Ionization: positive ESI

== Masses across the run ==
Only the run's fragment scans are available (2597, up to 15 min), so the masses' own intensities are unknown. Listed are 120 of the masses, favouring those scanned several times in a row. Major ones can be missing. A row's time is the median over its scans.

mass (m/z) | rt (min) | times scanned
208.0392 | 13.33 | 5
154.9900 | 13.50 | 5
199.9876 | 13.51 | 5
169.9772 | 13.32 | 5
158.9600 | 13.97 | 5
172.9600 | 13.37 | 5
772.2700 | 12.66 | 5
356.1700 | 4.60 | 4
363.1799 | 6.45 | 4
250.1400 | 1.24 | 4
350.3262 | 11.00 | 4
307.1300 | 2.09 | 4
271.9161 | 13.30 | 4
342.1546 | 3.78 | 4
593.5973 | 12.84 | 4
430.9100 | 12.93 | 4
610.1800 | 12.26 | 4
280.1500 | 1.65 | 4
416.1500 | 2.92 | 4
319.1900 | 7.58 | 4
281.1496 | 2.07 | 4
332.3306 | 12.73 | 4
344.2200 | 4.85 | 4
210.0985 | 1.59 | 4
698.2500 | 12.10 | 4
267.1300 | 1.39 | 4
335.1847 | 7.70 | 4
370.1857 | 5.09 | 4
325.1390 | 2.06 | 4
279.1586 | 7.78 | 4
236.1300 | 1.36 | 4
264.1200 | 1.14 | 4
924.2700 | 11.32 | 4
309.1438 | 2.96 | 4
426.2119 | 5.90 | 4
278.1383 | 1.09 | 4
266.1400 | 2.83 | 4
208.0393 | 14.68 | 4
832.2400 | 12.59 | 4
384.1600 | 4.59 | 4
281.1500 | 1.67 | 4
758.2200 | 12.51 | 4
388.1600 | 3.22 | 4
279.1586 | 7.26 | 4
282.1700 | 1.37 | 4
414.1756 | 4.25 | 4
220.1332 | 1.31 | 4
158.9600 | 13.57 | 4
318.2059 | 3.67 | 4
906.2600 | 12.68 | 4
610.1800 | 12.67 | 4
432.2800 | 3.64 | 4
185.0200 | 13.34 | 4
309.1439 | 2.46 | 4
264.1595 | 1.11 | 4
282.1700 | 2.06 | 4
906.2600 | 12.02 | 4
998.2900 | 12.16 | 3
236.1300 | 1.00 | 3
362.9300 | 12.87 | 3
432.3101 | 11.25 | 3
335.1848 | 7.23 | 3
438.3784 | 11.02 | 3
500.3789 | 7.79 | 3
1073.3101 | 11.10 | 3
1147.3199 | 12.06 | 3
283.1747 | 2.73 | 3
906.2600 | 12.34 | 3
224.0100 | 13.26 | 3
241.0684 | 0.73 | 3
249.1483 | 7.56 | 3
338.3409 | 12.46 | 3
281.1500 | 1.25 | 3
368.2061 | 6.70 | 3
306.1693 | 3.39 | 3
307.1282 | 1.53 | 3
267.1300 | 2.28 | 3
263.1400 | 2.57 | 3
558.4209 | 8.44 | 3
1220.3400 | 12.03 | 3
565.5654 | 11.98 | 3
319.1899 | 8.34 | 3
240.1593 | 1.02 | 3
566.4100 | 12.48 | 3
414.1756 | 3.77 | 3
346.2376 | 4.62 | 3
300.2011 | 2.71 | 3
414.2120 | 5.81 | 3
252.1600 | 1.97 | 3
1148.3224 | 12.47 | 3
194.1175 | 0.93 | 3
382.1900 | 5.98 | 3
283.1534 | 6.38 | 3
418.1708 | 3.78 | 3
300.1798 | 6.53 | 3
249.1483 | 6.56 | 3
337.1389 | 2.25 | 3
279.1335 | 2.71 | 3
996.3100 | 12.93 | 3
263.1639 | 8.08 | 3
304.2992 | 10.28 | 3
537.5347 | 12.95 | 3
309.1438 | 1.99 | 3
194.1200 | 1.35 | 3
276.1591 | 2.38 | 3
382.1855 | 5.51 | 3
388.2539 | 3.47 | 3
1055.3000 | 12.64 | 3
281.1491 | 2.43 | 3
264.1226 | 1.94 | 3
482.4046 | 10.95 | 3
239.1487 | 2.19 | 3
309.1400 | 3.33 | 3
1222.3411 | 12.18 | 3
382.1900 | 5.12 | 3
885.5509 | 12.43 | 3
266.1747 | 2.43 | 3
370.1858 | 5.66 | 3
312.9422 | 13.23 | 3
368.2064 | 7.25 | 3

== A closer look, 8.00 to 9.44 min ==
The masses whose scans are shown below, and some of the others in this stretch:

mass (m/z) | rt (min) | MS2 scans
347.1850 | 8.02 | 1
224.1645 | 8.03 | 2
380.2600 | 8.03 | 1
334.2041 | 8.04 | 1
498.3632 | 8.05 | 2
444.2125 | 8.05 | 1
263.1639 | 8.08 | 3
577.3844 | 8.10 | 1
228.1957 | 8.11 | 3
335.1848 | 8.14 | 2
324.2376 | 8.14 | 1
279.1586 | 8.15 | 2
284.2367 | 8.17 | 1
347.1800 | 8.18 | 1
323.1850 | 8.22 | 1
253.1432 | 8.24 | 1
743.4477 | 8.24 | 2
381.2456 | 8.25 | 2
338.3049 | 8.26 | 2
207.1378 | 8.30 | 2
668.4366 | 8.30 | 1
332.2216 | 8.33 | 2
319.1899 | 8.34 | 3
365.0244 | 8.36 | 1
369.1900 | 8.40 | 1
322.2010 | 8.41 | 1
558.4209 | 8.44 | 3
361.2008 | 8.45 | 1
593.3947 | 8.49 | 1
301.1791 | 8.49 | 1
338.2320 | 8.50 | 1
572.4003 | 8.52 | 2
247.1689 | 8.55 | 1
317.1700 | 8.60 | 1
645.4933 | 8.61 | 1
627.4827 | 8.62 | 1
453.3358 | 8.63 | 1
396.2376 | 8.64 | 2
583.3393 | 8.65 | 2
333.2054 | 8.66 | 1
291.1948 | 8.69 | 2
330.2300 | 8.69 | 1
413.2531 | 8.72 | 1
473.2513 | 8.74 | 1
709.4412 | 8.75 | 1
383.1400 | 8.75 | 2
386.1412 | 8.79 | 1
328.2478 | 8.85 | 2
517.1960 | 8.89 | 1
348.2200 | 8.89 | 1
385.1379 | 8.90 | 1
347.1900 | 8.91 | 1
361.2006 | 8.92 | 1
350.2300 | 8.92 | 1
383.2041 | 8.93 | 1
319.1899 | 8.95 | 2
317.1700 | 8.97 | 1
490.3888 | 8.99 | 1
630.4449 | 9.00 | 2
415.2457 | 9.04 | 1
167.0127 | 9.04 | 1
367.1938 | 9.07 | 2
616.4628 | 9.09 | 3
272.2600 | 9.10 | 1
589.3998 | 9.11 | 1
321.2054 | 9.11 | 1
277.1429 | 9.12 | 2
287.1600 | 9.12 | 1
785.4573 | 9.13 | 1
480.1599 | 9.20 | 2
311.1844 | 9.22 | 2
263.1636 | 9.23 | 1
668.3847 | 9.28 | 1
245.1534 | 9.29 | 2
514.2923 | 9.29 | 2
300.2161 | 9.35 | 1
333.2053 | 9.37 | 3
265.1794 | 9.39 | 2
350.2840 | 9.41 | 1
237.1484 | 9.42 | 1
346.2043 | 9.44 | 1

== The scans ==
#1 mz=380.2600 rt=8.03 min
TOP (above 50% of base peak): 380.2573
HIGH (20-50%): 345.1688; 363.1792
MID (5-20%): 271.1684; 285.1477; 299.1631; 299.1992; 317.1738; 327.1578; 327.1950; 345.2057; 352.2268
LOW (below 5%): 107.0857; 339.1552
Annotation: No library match. No formula scored well. By mass alone: 107.0857 C8H11+.

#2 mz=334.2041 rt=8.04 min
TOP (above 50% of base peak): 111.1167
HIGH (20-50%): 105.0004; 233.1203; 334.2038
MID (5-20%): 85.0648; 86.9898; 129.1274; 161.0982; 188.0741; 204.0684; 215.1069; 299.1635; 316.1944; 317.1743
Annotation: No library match. Tentative formulas, best first: C16H32NO4S+ 0.84. Top candidate: [M+H]+ of C16H31NO4S. Assuming C16H32NO4S+: fragments: 316.1944 C16H30NO3S+, 233.1203 C11H21O3S+, 204.0684 C8H14NO3S+, 188.0741 C8H14NO2S+, 129.1274 C8H17O+, 111.1167 C8H15+, 105.0004 C3H5O2S+, 86.9898 C3H3OS+, 85.0648 C5H9O+.

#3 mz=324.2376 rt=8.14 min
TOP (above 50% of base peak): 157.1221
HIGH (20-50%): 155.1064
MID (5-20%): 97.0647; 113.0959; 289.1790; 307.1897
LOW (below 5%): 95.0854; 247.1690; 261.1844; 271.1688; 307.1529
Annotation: Tentatively 2-[2-[2-(2-hydroxyethoxy)ethoxy]ethoxy]ethyl heptanoate, CCCCCCC(=O)OCCOCCOCCOCCO or a related isomer (C15H30O6, [M+NH4]+). Confidence 0.51.
Annotated peaks:
157.1221 = C9H17O2+
155.1064 = C9H15O2+
113.0959 = C7H13O+
97.0647 = C6H9O+
95.0854 = C7H11+
Candidates for C15H30O6 [M+NH4]+, with the chance of each:
2-[2-[2-(2-hydroxyethoxy)ethoxy]ethoxy]ethyl heptanoate, CCCCCCC(=O)OCCOCCOCCOCCO: 41%
not listed: 59%

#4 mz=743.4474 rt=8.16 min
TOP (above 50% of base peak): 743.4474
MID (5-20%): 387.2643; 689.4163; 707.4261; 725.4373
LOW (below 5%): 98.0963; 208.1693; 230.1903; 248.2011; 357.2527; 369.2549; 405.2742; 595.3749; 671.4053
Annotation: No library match. Tentative formulas, best first: C41H63N2O10+ 0.71. Top candidate: [M+H]+ of C41H62N2O10. Assuming C41H63N2O10+: fragment formulas: 725.4373 C41H61N2O9+, 707.4261 C41H59N2O8+, 689.4163 C41H57N2O7+, 671.4053 C41H55N2O6+, 595.3749 C35H51N2O6+, 405.2742 C23H37N2O4+, 387.2643 C23H35N2O3+, 357.2527 C22H33N2O2+, 248.2011 C16H26NO+, 230.1903 C16H24N+, 208.1693 C13H22NO+, 98.0963 C6H12N+. Losses from the precursor: H2O to 725.4373, 2 H2O to 707.4261, 3 H2O to 689.4163.

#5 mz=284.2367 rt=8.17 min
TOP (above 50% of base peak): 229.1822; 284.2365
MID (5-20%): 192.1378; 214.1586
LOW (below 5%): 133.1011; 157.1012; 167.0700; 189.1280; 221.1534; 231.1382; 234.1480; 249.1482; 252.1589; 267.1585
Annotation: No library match. Tentative formulas, best first: C20H30N+ 0.30.

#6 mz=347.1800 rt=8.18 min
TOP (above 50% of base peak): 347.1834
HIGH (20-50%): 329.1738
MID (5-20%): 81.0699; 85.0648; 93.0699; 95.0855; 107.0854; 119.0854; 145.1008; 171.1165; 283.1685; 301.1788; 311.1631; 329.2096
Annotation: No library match. No formula scored well. By mass alone: 171.1165 C13H15+, 145.1008 C11H13+, 119.0854 C9H11+, 107.0854 C8H11+, 95.0855 C7H11+, 93.0699 C7H9+, 85.0648 C5H9O+, 81.0699 C6H9+.

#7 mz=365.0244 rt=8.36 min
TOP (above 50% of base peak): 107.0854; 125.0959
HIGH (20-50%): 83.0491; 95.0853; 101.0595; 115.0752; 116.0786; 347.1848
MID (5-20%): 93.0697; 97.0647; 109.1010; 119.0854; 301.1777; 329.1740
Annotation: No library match. Tentative formulas, best first: C10H15NaO11P+ 0.17. By mass alone: 125.0959 C8H13O+, 119.0854 C9H11+, 115.0752 C6H11O2+, 109.1010 C8H13+, 107.0854 C8H11+, 101.0595 C5H9O2+, 97.0647 C6H9O+, 95.0853 C7H11+, 93.0697 C7H9+, 83.0491 C5H7O+.

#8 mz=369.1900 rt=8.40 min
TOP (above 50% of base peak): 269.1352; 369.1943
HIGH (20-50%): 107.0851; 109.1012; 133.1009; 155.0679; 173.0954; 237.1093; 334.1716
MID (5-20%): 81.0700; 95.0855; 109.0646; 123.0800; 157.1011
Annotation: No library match. No formula scored well. By mass alone: 157.1011 C12H13+, 123.0800 C8H11O+, 109.1012 C8H13+, 109.0646 C7H9O+, 107.0851 C8H11+, 95.0855 C7H11+, 81.0700 C6H9+.

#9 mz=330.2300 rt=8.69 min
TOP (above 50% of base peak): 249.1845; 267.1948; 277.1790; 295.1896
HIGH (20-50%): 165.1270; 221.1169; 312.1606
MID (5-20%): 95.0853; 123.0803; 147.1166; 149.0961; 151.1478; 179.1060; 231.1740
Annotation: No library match. No formula scored well. By mass alone: 165.1270 C11H17O+, 151.1478 C11H19+, 123.0803 C8H11O+, 95.0853 C7H11+.

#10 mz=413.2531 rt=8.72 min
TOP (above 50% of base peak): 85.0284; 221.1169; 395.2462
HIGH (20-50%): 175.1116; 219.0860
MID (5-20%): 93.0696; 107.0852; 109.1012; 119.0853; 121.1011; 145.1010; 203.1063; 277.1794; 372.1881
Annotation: Ion C22H37O7+, likely [M+H]+ of C22H36O7; structure open. Confidence 0.75.
Annotated peaks:
277.1794 = C17H25O3+ (loss of C5H12O4)
221.1169 = C13H17O3+ (loss of C9H20O4)
219.0860 = C9H15O6+ (loss of C13H22O)
203.1063 = C13H15O2+
175.1116 = C12H15O+
145.1010 = C11H13+
121.1011 = C9H13+
119.0853 = C9H11+
109.1012 = C8H13+
107.0852 = C8H11+
93.0696 = C7H9+
85.0284 = C4H5O2+

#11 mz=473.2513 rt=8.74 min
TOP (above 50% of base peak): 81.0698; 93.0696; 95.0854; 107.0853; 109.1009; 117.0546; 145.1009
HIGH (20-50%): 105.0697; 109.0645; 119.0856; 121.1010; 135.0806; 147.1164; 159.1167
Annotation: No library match. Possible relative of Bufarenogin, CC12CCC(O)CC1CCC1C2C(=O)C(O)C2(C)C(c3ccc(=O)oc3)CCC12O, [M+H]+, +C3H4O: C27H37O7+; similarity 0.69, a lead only. Tentative formulas, best first: C27H37O7+ 0.55; C25H38NaO7+ 0.37. Assuming C27H37O7+: fragments: 159.1167 C12H15+, 147.1164 C11H15+, 145.1009 C11H13+, 135.0806 C9H11O+, 121.1010 C9H13+, 119.0856 C9H11+, 117.0546 C5H9O3+, 109.1009 C8H13+, 109.0645 C7H9O+, 107.0853 C8H11+, 105.0697 C8H9+, 95.0854 C7H11+, 93.0696 C7H9+, 81.0698 C6H9+.

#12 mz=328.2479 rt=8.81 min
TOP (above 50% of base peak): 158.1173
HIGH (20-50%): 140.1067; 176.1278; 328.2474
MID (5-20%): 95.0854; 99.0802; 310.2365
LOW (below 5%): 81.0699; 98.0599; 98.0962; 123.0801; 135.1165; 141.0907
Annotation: [M+H]+ of C18H33NO4; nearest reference CC(C)CC1NC(=O)CCCCCCCC(C)OC(=O)CC1O, or a close isomer.
Annotated peaks:
328.2474 = precursor
310.2365 = C18H32NO3+ (loss of H2O)
176.1278 = C8H18NO3+ (loss of C10H16O)
158.1173 = C8H16NO2+ (loss of C10H18O2)
140.1067 = C8H14NO+ (loss of C10H20O3)
135.1165 = C10H15+ (loss of C8H19NO4)
123.0801 = C8H11O+

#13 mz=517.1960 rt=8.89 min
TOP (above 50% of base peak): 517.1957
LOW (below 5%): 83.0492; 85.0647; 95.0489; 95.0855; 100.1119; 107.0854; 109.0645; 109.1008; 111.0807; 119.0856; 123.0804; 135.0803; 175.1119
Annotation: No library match. Tentative formulas, best first: C29H29N2O7+ 0.41. By mass alone: 135.0803 C9H11O+, 123.0804 C8H11O+, 119.0856 C9H11+, 111.0807 C7H11O+, 109.1008 C8H13+, 109.0645 C7H9O+, 107.0854 C8H11+, 100.1119 C6H14N+, 95.0855 C7H11+, 95.0489 C6H7O+, 85.0647 C5H9O+, 83.0492 C5H7O+.

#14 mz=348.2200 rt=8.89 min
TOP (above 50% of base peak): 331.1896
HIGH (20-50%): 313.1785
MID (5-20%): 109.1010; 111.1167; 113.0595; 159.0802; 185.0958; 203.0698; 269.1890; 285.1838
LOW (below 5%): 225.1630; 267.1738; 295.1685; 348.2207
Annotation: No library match. No formula scored well. By mass alone: 113.0595 C6H9O2+, 111.1167 C8H15+, 109.1010 C8H13+.

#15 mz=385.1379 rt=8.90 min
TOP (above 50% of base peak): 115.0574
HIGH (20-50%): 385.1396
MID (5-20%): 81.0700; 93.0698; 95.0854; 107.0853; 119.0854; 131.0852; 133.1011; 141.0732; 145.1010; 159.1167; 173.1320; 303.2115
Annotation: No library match. Tentative formulas, best first: C23H26ClOS+ 0.10. By mass alone: 173.1320 C13H17+, 159.1167 C12H15+, 145.1010 C11H13+, 131.0852 C10H11+, 119.0854 C9H11+, 107.0853 C8H11+, 95.0854 C7H11+, 93.0698 C7H9+, 81.0700 C6H9+.

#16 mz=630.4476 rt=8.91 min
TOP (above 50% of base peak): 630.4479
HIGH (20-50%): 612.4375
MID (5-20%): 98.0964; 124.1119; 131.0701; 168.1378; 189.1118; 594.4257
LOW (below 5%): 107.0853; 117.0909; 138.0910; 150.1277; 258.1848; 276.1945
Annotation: Ion C36H60N3O6+, likely [M+H]+ of C36H59N3O6; structure open. Confidence 0.86.
Annotated peaks:
630.4479 = precursor
612.4375 = C36H58N3O5+ (loss of H2O)
594.4257 = C36H56N3O4+ (loss of 2 H2O)
276.1945 = C17H26NO2+
258.1848 = C17H24NO+
189.1118 = C9H17O4+
168.1378 = C10H18NO+
150.1277 = C10H16N+
138.0910 = C8H12NO+
131.0701 = C6H11O3+
124.1119 = C8H14N+
117.0909 = C6H13O2+
107.0853 = C8H11+
98.0964 = C6H12N+

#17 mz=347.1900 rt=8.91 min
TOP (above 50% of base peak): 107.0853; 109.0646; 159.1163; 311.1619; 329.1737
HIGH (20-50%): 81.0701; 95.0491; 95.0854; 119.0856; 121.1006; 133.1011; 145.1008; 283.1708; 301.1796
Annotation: Likely calcium adduct ion: CaC16H34NO2Cl+. Confidence 0.64.

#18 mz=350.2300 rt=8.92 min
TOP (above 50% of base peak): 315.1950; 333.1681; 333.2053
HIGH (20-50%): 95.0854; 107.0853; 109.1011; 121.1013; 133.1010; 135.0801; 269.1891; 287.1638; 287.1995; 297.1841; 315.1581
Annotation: Elutes with scan 12, and together they fit one molecule, C18H33NO4, as [M+H]+ there and [M+Na]+ here. Going by this scan only: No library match. No formula scored well. By mass alone: 135.0801 C9H11O+, 121.1013 C9H13+, 109.1011 C8H13+, 107.0853 C8H11+, 95.0854 C7H11+.

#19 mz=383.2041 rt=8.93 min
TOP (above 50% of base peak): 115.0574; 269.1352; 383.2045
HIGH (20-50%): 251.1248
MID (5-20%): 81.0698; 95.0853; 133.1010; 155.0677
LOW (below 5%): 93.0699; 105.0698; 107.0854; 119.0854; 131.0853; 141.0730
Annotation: Best ion formula, uncertain: C18H32NaO7+. Another ion of the same compound would help confirm this. Confidence 0.64.
Annotated peaks:
383.2045 = precursor
269.1352 = C12H22NaO5+ (loss of C6H10O2)
251.1248 = C12H20NaO4+ (loss of C6H12O3)
155.0677 = C6H12NaO3+
131.0853 = C10H11+
119.0854 = C9H11+
107.0854 = C8H11+
105.0698 = C8H9+
95.0853 = C7H11+
93.0699 = C7H9+
81.0698 = C6H9+

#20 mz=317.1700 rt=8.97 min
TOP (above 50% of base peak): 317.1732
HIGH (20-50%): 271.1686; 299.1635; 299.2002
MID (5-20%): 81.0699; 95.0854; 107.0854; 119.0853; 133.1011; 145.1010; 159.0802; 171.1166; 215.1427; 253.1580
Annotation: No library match. No formula scored well. By mass alone: 145.1010 C11H13+, 119.0853 C9H11+, 107.0854 C8H11+, 95.0854 C7H11+, 81.0699 C6H9+.

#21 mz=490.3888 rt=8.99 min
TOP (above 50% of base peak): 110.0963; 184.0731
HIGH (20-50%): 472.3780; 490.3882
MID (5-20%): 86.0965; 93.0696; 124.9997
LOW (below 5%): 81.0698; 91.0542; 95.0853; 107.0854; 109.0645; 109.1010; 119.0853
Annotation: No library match. No formula scored well. Losses from the precursor: H2O to 472.3780. By mass alone: 110.0963 C7H12N+, 93.0696 C7H9+, 86.0965 C5H12N+.

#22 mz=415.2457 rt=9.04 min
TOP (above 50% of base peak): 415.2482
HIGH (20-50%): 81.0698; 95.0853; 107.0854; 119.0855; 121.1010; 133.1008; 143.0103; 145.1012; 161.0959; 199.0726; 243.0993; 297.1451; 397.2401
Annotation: [M+H]+ of C18H39O8P; probably bis(2-butoxyethyl) 2-(3-hydroxybutoxy)ethyl phosphate, CCCCOCCOP(=O)(OCCOCCCC)OCCOCCC(C)O or a near isomer. Confidence 0.77.
Annotated peaks:
415.2482 = precursor
297.1451 = C12H26O6P+ (loss of C6H14O2)
243.0993 = C8H20O6P+ (loss of C10H20O2)
199.0726 = C6H16O5P+
161.0959 = C11H13O+
145.1012 = C11H13+
143.0103 = C2H8O5P+
121.1010 = C9H13+
119.0855 = C9H11+
107.0854 = C8H11+
95.0853 = C7H11+
81.0698 = C6H9+

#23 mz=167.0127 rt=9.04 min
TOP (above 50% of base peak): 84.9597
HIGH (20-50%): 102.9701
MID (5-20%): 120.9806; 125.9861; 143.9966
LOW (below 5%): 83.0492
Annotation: Likely inorganic or metal-containing ion. Confidence 0.80.

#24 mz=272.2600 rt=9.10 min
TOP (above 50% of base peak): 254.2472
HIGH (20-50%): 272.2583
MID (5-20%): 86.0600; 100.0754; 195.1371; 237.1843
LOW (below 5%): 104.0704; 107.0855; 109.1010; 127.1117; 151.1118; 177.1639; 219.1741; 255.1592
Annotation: Best ion formula, uncertain: C16H34NO2+. Confidence 0.80.
Annotated peaks:
272.2583 = precursor
254.2472 = C16H32NO+ (loss of H2O)
109.1010 = C8H13+
100.0754 = C5H10NO+ (loss of C11H24O)
86.0600 = C4H8NO+ (loss of C12H26O)

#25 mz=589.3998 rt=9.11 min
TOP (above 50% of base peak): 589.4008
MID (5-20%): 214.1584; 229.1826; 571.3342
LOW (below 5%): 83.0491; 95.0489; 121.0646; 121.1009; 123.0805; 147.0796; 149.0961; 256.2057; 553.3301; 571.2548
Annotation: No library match. No formula scored well. By mass alone: 149.0961 C10H13O+, 123.0805 C8H11O+, 121.1009 C9H13+, 121.0646 C8H9O+, 95.0489 C6H7O+, 83.0491 C5H7O+.

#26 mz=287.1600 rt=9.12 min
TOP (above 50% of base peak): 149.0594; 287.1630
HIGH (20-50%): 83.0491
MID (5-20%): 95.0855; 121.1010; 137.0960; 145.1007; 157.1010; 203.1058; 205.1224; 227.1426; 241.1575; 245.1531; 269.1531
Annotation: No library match. No formula scored well. By mass alone: 145.1007 C11H13+, 137.0960 C9H13O+, 121.1010 C9H13+, 95.0855 C7H11+, 83.0491 C5H7O+.

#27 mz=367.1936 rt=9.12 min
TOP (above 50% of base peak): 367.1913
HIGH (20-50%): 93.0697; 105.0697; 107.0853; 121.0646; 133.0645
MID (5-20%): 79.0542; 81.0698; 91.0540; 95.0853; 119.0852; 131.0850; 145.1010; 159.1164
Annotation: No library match. Tentative formulas, best first: C20H31O4S+ 0.87. Assuming C20H31O4S+: fragments: 159.1164 C12H15+, 145.1010 C11H13+, 133.0645 C9H9O+, 131.0850 C10H11+, 121.0646 C8H9O+, 119.0852 C9H11+, 107.0853 C8H11+, 105.0697 C8H9+, 95.0853 C7H11+, 93.0697 C7H9+, 91.0540 C7H7+, 81.0698 C6H9+, 79.0542 C6H7+.

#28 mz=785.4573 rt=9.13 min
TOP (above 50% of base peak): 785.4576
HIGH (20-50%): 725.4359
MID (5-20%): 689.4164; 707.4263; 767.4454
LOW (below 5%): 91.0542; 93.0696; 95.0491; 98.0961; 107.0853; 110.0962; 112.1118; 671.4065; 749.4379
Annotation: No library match. No formula scored well. Losses from the precursor: H2O to 767.4454, C2H4O2 to 725.4359. By mass alone: 112.1118 C7H14N+, 110.0962 C7H12N+, 98.0961 C6H12N+, 93.0696 C7H9+.

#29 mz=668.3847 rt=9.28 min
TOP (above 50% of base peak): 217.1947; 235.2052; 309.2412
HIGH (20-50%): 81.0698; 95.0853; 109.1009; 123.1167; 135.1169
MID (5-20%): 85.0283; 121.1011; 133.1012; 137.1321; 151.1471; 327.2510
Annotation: Best ion formula, uncertain: C31H58NO14+.
Annotated peaks:
309.2412 = C19H33O3+
235.2052 = C16H27O+
217.1947 = C16H25+
151.1471 = C11H19+
137.1321 = C10H17+
135.1169 = C10H15+
123.1167 = C9H15+
121.1011 = C9H13+
109.1009 = C8H13+
95.0853 = C7H11+
85.0283 = C4H5O2+
81.0698 = C6H9+

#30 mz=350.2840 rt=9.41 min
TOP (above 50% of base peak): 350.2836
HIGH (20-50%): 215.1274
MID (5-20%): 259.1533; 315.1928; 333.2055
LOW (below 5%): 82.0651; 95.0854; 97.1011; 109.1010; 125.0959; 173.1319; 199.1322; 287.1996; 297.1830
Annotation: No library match. No formula scored well. By mass alone: 173.1319 C13H17+, 125.0959 C8H13O+, 109.1010 C8H13+, 97.1011 C7H13+, 95.0854 C7H11+, 82.0651 C5H8N+.

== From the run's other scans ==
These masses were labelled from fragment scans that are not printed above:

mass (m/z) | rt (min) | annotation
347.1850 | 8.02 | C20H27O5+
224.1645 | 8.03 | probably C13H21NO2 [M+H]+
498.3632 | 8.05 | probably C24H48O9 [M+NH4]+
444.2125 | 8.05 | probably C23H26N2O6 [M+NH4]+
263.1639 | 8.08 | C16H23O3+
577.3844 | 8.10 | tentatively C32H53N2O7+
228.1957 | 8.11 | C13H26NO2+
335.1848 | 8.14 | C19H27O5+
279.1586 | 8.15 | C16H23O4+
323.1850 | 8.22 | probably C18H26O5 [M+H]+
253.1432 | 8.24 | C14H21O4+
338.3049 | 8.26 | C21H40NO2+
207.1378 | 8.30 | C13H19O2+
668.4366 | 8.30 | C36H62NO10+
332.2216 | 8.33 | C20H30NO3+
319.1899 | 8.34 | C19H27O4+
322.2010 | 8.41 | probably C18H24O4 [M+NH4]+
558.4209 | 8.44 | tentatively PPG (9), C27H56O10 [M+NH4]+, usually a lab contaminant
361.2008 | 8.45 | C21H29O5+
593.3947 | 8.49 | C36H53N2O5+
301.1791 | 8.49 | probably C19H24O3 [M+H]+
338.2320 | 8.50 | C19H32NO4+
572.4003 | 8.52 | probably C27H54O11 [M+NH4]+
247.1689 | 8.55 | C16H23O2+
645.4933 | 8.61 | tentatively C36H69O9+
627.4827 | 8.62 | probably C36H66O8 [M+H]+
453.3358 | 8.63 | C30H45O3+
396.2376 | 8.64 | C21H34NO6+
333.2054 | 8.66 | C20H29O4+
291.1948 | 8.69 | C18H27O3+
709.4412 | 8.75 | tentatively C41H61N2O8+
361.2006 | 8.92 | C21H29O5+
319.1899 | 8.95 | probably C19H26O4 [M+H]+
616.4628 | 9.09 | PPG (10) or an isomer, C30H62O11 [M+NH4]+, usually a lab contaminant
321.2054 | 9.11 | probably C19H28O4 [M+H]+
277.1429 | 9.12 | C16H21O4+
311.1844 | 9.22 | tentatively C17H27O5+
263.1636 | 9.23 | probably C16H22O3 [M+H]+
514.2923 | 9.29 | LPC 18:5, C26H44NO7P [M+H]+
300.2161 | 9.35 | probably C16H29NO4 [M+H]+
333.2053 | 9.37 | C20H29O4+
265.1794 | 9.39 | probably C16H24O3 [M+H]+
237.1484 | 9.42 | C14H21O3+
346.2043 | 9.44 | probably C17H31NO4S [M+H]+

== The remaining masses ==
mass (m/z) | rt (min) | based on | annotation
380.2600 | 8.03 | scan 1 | unassigned
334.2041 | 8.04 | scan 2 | unassigned
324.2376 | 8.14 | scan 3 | tentatively 2-[2-[2-(2-hydroxyethoxy)ethoxy]ethoxy]ethyl heptanoate or an isomer, C15H30O6 [M+NH4]+, usually a lab contaminant
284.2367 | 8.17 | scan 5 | unassigned
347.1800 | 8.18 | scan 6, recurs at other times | unassigned (perhaps background, or a peak's tail)
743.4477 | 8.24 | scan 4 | unassigned
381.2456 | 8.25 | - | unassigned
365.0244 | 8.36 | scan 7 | unassigned
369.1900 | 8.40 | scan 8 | unassigned
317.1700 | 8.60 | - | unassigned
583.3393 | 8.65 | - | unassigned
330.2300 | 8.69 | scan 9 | unassigned
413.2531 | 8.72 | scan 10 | probably C22H36O7 [M+H]+
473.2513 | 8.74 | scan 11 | unassigned
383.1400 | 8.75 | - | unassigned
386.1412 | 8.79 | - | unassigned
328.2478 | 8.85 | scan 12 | tentatively CC(C)CC1NC(=O)CCCCCCCC(C)OC(=O)CC1O or an isomer, C18H33NO4 [M+H]+
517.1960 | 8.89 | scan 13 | unassigned
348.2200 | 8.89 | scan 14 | unassigned
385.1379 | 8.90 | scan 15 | unassigned
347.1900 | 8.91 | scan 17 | probably a calcium adduct ion
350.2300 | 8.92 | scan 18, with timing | probably [M+Na]+ of the molecule that gives 328.2478 (tentatively CC(C)CC1NC(=O)CCCCCCCC(C)OC(=O)CC1O or an isomer)
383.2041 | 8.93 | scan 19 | tentatively C18H32NaO7+
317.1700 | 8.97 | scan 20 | unassigned
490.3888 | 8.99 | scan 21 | unassigned
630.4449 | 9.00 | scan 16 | probably C36H59N3O6 [M+H]+
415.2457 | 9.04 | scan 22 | likely bis(2-butoxyethyl) 2-(3-hydroxybutoxy)ethyl phosphate or an isomer, C18H39O8P [M+H]+, usually a lab contaminant
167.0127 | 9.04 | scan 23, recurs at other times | probably an inorganic or metal-containing ion (perhaps background, or a peak's tail)
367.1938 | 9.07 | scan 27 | unassigned
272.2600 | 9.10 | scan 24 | tentatively C16H34NO2+
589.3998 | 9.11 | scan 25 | unassigned
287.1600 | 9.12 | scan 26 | unassigned
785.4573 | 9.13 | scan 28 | unassigned
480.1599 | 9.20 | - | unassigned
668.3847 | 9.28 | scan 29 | tentatively C31H58NO14+
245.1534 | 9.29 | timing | probably [M+H-H2O]+ of the molecule that gives 263.1636 (C16H22O3)
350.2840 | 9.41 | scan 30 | unassigned

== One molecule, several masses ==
- At 8.85 min, 2 masses probably come from one molecule, tentatively CC(C)CC1NC(=O)CCCCCCCC(C)OC(=O)CC1O or an isomer (C18H33NO4): 328.2478 [M+H]+ and 350.2300 [M+Na]+.
- At 9.23 min, 2 masses probably come from one molecule, C16H22O3: 263.1636 [M+H]+ and 245.1534 [M+H-H2O]+.